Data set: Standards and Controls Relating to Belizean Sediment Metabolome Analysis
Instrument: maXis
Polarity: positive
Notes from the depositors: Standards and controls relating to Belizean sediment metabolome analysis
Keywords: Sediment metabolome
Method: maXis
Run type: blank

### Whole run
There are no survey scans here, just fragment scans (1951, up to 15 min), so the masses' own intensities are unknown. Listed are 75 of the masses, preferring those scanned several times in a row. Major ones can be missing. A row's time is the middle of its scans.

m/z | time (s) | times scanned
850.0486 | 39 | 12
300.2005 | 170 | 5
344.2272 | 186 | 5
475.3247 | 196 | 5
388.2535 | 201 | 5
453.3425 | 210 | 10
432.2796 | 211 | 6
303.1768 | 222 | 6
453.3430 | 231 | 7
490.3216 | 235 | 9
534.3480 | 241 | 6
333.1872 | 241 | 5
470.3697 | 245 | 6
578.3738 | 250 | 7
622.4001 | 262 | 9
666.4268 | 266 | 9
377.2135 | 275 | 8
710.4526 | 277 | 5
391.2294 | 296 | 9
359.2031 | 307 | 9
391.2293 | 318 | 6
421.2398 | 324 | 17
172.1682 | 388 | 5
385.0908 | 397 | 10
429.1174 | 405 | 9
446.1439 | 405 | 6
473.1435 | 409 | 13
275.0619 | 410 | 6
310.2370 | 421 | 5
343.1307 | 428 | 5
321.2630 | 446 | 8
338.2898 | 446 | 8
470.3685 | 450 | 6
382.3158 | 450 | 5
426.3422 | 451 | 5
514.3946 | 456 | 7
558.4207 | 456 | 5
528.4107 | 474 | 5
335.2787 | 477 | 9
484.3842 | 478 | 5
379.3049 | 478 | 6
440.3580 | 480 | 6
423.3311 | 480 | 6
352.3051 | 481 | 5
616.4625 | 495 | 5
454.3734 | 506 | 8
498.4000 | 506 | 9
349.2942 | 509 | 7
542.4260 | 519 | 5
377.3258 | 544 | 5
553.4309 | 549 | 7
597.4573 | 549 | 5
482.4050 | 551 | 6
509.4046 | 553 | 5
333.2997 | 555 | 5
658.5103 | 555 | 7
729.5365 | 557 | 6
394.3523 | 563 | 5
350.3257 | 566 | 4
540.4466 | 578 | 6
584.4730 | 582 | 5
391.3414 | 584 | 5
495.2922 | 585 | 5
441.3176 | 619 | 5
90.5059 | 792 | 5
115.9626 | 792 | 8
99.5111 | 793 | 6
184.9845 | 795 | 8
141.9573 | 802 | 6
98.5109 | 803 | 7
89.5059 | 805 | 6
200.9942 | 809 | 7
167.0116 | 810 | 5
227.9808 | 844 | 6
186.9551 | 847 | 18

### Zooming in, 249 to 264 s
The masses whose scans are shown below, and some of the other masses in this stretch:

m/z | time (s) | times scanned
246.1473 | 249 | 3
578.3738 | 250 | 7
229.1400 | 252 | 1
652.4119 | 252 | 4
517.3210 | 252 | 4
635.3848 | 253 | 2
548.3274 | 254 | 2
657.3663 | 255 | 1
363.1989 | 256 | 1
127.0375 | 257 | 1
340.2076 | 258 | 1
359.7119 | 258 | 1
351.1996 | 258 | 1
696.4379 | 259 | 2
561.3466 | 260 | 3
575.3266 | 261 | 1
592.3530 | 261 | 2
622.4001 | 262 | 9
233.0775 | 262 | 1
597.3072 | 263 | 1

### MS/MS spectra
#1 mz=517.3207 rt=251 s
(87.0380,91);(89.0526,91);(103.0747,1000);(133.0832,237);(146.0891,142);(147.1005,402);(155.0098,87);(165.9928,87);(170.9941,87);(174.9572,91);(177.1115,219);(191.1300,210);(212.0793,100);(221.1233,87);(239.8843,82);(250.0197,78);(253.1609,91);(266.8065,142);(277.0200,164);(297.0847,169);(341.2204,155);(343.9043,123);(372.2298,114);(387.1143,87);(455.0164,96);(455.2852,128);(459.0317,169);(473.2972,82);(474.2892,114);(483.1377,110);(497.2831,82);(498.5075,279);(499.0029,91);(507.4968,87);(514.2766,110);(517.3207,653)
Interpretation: Ion C23H49O12+, likely [M+H]+ of C23H48O12; structure open.

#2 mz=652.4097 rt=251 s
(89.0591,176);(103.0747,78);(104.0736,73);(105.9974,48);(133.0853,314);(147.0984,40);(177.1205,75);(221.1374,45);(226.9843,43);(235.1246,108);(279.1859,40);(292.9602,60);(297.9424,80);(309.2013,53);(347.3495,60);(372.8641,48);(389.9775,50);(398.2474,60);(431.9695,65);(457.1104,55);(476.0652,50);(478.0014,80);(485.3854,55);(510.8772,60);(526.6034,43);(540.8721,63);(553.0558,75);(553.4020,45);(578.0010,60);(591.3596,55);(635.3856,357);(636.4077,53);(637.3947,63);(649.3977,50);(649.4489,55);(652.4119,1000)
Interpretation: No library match. Formula: undetermined. Low-mass fragments fit 133.0853 C6H13O3+, 103.0747 C5H11O2+, 89.0591 C4H9O2+. Commonly read as 133.0853 (polyethylene glycol unit), 89.0591 (polyethylene glycol unit), though other structures fit.

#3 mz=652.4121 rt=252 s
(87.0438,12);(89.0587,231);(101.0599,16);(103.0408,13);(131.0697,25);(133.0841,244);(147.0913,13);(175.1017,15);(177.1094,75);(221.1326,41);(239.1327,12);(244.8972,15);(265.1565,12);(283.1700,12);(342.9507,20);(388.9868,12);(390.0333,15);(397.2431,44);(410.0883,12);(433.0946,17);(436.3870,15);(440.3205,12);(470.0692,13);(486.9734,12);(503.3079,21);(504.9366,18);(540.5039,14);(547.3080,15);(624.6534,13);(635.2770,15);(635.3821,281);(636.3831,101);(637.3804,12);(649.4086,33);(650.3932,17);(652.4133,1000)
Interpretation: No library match. Formula: undetermined. Mass differences fit NH3 to 635.3821. Low-mass fragments fit 131.0697 C6H11O3+, 89.0587 C4H9O2+. Commonly read as 89.0587 (polyethylene glycol unit), though other structures fit.

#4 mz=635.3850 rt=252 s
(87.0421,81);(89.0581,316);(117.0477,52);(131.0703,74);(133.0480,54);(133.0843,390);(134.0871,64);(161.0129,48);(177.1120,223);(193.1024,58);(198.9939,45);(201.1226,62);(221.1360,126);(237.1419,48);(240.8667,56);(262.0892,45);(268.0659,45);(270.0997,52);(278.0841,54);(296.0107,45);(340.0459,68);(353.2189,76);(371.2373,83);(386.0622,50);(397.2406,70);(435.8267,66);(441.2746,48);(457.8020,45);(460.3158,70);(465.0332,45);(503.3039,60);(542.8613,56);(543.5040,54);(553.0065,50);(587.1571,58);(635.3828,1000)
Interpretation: The ion is C28H59O15+. This scan alone may not settle the call.

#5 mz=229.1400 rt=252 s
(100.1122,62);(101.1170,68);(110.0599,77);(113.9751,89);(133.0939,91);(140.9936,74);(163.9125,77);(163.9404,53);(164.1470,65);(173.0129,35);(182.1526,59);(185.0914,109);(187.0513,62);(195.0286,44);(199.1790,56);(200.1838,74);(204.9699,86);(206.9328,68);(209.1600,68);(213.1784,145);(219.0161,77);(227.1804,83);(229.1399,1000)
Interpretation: Ion formula probably C10H22NaO4+. Another ion of the same compound would help confirm this.

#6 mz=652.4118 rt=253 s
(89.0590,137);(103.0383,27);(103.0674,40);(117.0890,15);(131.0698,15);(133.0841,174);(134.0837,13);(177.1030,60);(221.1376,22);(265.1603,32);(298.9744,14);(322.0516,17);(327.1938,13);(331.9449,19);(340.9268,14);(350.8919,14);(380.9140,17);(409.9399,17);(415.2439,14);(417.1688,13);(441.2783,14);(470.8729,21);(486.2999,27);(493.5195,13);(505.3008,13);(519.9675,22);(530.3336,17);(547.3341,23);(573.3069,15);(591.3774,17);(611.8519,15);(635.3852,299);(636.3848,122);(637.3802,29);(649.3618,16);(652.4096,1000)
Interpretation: Ion formula probably C28H62NO15+.

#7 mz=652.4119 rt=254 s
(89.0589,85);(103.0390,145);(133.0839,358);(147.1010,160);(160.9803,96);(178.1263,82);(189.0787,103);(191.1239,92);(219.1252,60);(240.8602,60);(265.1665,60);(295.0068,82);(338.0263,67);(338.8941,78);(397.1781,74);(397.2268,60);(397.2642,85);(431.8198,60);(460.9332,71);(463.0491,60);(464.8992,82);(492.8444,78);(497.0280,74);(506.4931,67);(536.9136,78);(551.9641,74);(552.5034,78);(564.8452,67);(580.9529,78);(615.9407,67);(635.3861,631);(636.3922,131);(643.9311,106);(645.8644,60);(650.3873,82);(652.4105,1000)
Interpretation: The ion is C28H62NO15+. This scan alone may not settle the call.

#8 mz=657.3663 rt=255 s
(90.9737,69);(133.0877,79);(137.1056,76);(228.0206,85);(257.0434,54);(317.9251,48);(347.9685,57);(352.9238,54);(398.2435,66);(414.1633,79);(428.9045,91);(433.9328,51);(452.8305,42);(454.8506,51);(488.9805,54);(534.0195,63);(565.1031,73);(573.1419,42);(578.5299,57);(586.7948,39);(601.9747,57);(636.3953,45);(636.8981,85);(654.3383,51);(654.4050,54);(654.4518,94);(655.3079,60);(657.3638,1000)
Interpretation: Ion formula probably C28H58NaO15+. Another ion of the same compound would help confirm this.

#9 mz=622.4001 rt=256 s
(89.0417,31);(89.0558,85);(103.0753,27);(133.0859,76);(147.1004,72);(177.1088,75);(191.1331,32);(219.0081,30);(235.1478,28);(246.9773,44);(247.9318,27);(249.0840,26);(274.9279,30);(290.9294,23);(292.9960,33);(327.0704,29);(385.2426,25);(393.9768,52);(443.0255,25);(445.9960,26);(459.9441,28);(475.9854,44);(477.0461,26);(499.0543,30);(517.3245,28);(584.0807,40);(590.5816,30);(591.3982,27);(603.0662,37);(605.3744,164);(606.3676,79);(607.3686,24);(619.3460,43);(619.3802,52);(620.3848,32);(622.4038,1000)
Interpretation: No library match. Formula: undetermined. Low-mass fragments fit 147.1004 C7H15O3+, 103.0753 C5H11O2+.

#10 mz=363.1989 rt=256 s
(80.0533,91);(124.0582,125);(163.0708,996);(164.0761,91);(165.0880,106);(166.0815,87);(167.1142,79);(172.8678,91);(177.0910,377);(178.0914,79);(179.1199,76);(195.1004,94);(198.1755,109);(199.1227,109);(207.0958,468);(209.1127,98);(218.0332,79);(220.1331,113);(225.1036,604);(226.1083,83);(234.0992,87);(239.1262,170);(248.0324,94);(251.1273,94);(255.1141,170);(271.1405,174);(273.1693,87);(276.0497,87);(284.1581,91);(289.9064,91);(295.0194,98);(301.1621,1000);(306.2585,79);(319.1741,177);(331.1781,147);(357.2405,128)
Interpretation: Ion formula probably C13H27N6O6+. This scan alone may not settle the call.

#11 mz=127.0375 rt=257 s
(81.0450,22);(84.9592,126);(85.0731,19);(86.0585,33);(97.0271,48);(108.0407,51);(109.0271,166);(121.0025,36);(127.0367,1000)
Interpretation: Ion formula probably C6H7O3+.

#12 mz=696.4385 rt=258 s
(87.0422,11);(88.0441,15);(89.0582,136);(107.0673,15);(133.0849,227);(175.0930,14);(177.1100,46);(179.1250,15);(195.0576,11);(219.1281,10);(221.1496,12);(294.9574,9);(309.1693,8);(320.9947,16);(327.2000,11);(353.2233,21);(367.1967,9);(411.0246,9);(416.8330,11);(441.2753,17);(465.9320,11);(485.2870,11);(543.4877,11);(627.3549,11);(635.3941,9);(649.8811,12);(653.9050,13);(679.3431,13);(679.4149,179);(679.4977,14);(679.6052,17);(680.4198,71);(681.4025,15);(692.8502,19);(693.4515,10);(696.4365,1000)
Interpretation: Likely HO-PEG15-OH, OCCOCCOCCOCCOCCOCCOCCOCCOCCOCCOCCOCCOCCOCCOCCO (C30H62O16, [M+NH4]+). This scan alone may not settle the call. (p = 0.84).
Fragment ions: 89.0582 C4H9O2+ (*CCOCCO) | 133.0849 C6H13O3+ (*CCOCCOCCO) | 327.2000 C14H31O8+ (*OCCOCCOCCOCCOCCOCCOCCO) | 353.2233 C27H29+ | 696.4365 C30H66NO16+ precursor
Possible structures for C30H62O16 [M+NH4]+ (probability): HO-PEG15-OH, OCCOCCOCCOCCOCCOCCOCCOCCOCCOCCOCCOCCOCCOCCOCCO, p=0.84 | none of these, p=0.16

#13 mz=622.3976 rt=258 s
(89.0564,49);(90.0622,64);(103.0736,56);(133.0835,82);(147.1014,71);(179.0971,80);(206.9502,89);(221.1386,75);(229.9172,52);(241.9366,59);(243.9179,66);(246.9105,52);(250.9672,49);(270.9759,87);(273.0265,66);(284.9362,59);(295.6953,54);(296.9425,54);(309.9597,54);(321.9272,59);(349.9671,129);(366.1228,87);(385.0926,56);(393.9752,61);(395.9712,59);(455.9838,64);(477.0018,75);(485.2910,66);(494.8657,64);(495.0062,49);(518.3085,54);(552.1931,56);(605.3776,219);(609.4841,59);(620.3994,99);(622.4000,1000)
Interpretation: Ion formula probably C27H60NO14+. This scan alone may not settle the call.

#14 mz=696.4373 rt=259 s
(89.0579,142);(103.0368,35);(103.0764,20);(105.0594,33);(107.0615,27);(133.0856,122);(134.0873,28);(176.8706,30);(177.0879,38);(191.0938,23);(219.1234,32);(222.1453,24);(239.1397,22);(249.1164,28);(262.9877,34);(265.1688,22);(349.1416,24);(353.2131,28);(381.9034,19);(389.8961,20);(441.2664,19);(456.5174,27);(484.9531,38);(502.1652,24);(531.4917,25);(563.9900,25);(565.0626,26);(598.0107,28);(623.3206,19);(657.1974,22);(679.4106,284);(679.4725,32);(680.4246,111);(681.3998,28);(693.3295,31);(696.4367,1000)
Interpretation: Ion formula probably C30H66NO16+. This scan alone may not settle the call.

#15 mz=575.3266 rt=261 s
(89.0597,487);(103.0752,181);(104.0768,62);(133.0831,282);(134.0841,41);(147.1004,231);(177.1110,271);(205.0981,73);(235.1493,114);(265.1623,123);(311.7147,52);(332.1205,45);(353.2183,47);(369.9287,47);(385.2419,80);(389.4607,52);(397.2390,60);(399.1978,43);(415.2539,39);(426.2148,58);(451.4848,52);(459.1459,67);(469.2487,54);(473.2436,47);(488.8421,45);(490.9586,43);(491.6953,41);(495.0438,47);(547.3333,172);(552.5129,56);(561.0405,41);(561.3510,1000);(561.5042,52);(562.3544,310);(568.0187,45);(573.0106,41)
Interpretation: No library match. Formula: undetermined. Low-mass fragments fit 147.1004 C7H15O3+, 103.0752 C5H11O2+, 89.0597 C4H9O2+. Commonly read as 89.0597 (polyethylene glycol unit), though other structures fit.

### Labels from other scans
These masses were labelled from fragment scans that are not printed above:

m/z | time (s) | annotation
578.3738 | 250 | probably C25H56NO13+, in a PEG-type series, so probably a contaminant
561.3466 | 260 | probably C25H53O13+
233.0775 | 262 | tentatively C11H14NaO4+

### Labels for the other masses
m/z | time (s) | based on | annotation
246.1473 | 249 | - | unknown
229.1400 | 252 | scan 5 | tentatively C10H22NaO4+
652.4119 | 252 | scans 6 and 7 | tentatively C28H62NO15+, in a PEG-type series, so probably a contaminant
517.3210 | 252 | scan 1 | probably C23H48O12 [M+H]+
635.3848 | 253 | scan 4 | probably C28H59O15+, in a PEG-type series, so probably a contaminant
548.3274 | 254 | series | likely an ethoxylated polymer, in a series with steps of C2H4O
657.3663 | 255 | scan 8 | tentatively C28H58NaO15+
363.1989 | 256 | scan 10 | tentatively C13H27N6O6+
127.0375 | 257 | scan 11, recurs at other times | tentatively C6H7O3+ (perhaps background, or a peak's tail)
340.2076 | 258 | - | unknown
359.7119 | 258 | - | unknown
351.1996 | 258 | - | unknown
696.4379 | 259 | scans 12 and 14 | likely HO-PEG15-OH, C30H62O16 [M+NH4]+, usually a lab contaminant
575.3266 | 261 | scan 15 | unknown
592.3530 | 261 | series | likely an ethoxylated polymer, in a series with steps of C2H4O
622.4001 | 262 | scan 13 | tentatively C27H60NO14+, in a PEG-type series, so probably a contaminant
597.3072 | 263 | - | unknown